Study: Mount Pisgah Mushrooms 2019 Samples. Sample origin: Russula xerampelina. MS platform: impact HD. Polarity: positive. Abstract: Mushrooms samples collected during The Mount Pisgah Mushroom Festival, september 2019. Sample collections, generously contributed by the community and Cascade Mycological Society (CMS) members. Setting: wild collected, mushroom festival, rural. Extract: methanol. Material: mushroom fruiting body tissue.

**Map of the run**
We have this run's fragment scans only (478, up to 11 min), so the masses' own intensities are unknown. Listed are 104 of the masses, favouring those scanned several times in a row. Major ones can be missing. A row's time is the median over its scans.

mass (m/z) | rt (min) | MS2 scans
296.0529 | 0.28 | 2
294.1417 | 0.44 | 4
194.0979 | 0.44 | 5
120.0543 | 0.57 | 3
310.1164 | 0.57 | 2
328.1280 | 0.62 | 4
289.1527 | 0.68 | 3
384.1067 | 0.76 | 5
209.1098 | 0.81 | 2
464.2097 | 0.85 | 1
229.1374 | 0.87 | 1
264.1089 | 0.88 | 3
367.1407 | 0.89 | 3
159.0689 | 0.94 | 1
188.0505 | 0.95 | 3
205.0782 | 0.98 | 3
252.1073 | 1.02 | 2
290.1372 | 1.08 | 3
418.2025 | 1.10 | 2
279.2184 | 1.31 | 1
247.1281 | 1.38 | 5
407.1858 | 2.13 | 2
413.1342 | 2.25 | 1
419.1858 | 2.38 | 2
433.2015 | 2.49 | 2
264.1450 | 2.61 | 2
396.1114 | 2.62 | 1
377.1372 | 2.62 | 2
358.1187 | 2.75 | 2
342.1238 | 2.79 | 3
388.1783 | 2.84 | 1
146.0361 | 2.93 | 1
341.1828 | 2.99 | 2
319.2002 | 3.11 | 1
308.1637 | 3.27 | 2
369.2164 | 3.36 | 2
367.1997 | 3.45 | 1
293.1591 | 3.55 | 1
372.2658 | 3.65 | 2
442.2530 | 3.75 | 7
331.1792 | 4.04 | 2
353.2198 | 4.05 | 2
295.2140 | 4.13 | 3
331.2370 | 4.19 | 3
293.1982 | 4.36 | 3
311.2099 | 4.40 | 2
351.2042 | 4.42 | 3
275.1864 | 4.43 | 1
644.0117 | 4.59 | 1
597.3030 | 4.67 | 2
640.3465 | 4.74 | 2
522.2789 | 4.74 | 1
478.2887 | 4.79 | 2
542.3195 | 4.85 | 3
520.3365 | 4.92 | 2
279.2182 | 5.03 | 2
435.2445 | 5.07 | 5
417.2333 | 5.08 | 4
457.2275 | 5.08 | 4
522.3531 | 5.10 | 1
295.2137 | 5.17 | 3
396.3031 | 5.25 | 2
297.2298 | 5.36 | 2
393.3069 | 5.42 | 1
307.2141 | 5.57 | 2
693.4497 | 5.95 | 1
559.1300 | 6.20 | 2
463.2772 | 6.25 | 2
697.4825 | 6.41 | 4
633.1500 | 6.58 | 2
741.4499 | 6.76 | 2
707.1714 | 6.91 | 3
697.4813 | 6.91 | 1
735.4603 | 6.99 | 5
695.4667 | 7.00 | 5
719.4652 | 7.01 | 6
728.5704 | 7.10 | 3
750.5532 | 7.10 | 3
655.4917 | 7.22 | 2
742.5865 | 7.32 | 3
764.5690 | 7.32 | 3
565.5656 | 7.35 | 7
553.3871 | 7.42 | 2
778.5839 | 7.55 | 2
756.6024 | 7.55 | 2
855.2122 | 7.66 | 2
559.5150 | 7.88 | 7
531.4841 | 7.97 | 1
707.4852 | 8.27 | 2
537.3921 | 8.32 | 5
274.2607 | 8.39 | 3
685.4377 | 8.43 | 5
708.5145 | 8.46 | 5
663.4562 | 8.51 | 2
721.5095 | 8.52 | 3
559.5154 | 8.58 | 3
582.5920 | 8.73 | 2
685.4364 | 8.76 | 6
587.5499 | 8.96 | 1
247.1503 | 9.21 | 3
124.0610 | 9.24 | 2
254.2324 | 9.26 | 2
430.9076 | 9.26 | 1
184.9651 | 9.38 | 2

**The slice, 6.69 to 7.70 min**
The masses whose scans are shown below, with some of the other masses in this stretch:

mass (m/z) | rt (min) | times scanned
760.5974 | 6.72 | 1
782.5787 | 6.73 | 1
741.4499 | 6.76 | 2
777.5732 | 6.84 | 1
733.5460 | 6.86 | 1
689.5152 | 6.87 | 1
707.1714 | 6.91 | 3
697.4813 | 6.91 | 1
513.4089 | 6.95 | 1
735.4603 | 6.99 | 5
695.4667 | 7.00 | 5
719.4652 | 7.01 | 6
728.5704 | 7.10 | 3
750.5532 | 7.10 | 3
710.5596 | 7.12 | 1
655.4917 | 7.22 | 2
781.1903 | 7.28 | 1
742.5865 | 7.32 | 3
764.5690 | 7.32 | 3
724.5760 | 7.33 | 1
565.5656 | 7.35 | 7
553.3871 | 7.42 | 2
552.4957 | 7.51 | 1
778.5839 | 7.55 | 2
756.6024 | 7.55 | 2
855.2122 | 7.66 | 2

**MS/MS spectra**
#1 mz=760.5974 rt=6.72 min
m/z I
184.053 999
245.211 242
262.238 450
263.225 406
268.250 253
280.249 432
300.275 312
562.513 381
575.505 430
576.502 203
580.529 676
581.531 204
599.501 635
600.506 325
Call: Losses from the precursor: C6H12O6 to 580.529.

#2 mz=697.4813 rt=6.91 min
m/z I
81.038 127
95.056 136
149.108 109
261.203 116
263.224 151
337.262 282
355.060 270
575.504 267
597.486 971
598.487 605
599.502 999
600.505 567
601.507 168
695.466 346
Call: Likely formula C39H69O8P ([M+H]+, ion C39H70O8P+).

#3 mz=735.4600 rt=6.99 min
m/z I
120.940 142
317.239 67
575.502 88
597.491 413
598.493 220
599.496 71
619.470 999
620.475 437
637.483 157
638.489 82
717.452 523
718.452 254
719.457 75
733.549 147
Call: Ion formula probably C39H69NaO9P+. This scan alone may not settle the call.

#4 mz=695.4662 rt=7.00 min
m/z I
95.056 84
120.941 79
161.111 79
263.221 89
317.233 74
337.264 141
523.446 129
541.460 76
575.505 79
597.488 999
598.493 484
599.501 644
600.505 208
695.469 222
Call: Ion formula probably C39H68O8P+. Estimated probability 0.60.
Fragment ions: 695.469 = C39H68O8P+ (precursor); 599.501 = C39H67O4+ (HO4P lost); 597.488 = C39H65O4+ (H3PO4 lost); 575.505 = C37H67O4+; 541.460 = C36H61O3+; 317.233 = C17H33O5+; 263.221 = C14H31O4+

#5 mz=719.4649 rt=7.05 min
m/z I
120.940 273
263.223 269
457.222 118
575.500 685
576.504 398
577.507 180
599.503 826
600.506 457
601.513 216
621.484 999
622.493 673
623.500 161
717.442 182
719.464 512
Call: Likely formula C39H69O8P ([M+Na]+, ion C39H69NaO8P+). Estimated probability 0.84. Likely class: Glycerophospholipids. This scan alone may not settle the call.
Fragment ions: 719.464 = C39H69NaO8P+ (precursor); 623.500 = C39H68NaO4+ (HO4P lost); 622.493 = C39H67NaO4+•; 621.484 = C39H66NaO4+ (H3PO4 lost); 599.503 = C37H68NaO4+

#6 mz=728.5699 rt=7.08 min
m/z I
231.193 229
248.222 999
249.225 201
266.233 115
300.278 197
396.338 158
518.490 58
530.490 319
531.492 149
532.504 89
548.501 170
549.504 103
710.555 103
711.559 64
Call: Probably HexCer 35:2;O3, C41H77NO9, as [M+H]+. Estimated probability 0.76.
Fragment ions: 710.555 = C41H76NO8+ (H2O lost); 549.504 = C39H65O+; 548.501 = C35H66NO3+; 518.490 = C34H64NO2+; 396.338 = C28H44O+•; 248.222 = C13H30NO3+

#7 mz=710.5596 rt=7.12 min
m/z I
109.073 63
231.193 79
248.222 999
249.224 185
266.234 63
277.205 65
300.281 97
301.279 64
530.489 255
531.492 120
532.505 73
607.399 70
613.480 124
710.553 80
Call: Appears at about the same time as scan 6, and the two masses fit one molecule, C41H77NO9, as [M+H]+ there and [M+H-H2O]+ here. From this scan alone: Probably HexCer 35:3;O2, C41H75NO8, as [M+H]+. Estimated probability 0.74.
Fragment ions: 710.553 = C41H76NO8+ (precursor); 613.480 = C39H65O5+; 248.222 = C13H30NO3+

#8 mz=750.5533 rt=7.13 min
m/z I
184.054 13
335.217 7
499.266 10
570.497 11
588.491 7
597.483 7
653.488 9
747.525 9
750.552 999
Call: Comes out with scan 6, and the two masses fit one molecule, C41H77NO9, as [M+H]+ there and [M+Na]+ here. Without that clue: Ion formula probably C43H76NO9+. This scan alone may not settle the call.

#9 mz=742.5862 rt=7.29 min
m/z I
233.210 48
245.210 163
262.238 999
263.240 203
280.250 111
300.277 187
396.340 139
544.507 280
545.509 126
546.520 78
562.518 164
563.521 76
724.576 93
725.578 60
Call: A weak lead: HexCer 36:2;O3, C42H79NO9, [M+H]+. Estimated probability 0.51.
Fragment ions: 724.576 = C42H78NO8+ (H2O lost); 562.518 = C36H68NO3+; 544.507 = C36H66NO2+; 396.340 = C28H44O+•; 262.238 = C14H32NO3+; 245.210 = C14H29O3+; 233.210 = C13H29O3+

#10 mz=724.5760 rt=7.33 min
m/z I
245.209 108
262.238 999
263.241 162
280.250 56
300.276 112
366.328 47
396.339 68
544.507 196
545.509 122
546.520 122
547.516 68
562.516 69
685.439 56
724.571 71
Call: Comes out with scan 9, and the two masses fit one molecule, C42H79NO9, as [M+H]+ there and [M+H-H2O]+ here. A weak lead: HexCer 36:2;O3, C42H79NO9, [M+H-H2O]+. Estimated probability 0.53.
Fragment ions: 724.571 = C42H78NO8+ (precursor); 545.509 = C40H65+; 544.507 = C36H66NO2+; 262.238 = C14H32NO3+

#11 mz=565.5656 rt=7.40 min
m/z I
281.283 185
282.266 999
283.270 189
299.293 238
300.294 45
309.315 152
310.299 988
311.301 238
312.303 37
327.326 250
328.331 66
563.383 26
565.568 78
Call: Ranked ion formulas (unconfirmed): C36H73N2O2+ 0.16.

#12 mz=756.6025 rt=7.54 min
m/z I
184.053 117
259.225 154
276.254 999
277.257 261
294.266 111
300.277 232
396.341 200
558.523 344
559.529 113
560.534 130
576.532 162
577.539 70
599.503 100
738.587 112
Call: Probably HexCer 37:2;O3, C43H81NO9, as [M+H]+. This scan alone may not settle the call. Estimated probability 0.75.
Fragment ions: 738.587 = C43H80NO8+ (H2O lost); 576.532 = C37H70NO3+; 560.534 = C41H68+•; 558.523 = C37H68NO2+; 396.341 = C28H44O+•; 276.254 = C15H34NO3+; 259.225 = C15H31O3+

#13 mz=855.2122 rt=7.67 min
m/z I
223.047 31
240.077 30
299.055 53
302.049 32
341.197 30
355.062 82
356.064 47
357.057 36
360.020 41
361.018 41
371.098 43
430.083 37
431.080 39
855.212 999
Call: Ion formula probably C42H40NaO18+. Estimated probability 0.80.
Fragment ions: 855.212 = C42H40NaO18+ (precursor); 371.098 = C16H19O10+; 357.057 = C16H14NaO8+; 341.197 = C18H29O6+; 299.055 = C16H11O6+

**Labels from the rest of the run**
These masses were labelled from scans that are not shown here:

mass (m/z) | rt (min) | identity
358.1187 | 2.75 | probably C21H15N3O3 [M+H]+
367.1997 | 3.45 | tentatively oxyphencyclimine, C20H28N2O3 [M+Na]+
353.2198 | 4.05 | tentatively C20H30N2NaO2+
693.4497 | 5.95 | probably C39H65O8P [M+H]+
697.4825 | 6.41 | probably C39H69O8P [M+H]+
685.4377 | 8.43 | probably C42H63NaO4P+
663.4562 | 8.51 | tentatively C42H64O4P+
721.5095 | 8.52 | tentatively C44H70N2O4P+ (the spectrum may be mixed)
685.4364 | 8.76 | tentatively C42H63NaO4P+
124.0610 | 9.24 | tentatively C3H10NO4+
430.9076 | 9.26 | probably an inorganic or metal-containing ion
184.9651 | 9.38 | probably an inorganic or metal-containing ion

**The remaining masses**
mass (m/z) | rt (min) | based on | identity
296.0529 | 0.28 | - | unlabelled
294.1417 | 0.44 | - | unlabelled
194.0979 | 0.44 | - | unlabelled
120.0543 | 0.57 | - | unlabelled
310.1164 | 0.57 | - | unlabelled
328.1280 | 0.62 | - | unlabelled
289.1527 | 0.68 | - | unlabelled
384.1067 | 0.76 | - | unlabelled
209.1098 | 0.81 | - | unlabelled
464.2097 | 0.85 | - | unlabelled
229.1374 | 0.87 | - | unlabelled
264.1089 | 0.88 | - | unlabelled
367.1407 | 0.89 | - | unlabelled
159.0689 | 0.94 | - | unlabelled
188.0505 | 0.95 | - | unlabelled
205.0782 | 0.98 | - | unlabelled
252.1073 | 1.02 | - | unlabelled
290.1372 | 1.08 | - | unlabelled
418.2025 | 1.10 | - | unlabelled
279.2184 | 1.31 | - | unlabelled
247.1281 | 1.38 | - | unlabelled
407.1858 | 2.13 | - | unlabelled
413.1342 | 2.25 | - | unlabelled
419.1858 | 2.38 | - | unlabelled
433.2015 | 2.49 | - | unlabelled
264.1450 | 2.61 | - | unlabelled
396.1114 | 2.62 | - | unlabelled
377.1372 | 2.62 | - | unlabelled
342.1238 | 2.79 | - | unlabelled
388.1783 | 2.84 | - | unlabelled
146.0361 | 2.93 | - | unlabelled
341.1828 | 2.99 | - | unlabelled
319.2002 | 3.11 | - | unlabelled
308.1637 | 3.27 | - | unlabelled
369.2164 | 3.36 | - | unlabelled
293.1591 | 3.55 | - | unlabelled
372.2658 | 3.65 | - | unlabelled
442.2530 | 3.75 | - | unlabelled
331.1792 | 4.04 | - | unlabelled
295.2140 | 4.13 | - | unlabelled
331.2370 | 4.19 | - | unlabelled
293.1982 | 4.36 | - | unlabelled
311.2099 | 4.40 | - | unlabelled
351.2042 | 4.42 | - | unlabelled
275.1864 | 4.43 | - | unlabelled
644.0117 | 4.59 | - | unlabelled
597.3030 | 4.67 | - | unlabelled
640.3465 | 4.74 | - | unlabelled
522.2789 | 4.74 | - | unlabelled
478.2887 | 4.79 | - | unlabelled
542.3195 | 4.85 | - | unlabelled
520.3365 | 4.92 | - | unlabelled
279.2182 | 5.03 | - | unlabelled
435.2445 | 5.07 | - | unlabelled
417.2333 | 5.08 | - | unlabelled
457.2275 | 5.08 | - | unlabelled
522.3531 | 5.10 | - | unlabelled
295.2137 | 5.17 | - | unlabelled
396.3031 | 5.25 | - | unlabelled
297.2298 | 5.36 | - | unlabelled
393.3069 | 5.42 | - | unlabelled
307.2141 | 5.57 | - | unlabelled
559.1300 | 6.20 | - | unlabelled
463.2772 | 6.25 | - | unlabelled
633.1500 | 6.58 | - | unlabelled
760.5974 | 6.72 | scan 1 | unlabelled
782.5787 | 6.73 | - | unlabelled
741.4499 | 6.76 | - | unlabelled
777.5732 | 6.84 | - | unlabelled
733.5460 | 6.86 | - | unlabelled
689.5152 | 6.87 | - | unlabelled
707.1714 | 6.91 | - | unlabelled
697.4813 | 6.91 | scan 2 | probably C39H69O8P [M+H]+
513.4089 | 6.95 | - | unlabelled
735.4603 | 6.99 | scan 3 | tentatively C39H69NaO9P+
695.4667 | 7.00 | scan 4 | tentatively C39H68O8P+
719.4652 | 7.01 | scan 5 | probably C39H69O8P [M+Na]+
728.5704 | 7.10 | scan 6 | likely HexCer 35:2;O3, C41H77NO9 [M+H]+
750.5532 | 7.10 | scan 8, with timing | tentatively C43H76NO9+, though it may just be [M+Na]+ of the molecule that gives 728.5704 (likely HexCer 35:2;O3)
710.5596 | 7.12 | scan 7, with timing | likely HexCer 35:3;O2, C41H75NO8 [M+H]+, though it may just be [M+H-H2O]+ of the molecule that gives 728.5704 (likely HexCer 35:2;O3)
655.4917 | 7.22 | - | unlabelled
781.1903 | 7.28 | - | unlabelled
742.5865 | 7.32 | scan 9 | tentatively HexCer 36:2;O3, C42H79NO9 [M+H]+
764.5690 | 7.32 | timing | probably [M+Na]+ of the molecule that gives 742.5865 (tentatively HexCer 36:2;O3)
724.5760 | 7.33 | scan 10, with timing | probably [M+H-H2O]+ of the molecule that gives 742.5865 (tentatively HexCer 36:2;O3)
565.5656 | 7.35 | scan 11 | unlabelled
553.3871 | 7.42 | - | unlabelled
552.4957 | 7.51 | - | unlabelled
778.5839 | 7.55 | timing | probably [M+Na]+ of the molecule that gives 756.6024 (likely HexCer 37:2;O3)
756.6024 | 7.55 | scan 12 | likely HexCer 37:2;O3, C43H81NO9 [M+H]+
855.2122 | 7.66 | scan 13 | tentatively C42H40NaO18+
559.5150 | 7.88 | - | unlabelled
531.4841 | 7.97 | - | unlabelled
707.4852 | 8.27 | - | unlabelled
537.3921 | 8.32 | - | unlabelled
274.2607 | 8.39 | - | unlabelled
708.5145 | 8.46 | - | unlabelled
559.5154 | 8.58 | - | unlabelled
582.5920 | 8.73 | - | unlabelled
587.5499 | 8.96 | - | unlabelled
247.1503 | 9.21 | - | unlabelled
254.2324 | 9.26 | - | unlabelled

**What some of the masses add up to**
- At 7.32 min, 3 masses probably come from one molecule, tentatively HexCer 36:2;O3 (C42H79NO9): 742.5865 [M+H]+, 764.5690 [M+Na]+ and 724.5760 [M+H-H2O]+.
- At 7.55 min, 2 masses probably come from one molecule, likely HexCer 37:2;O3 (C43H81NO9): 756.6024 [M+H]+ and 778.5839 [M+Na]+.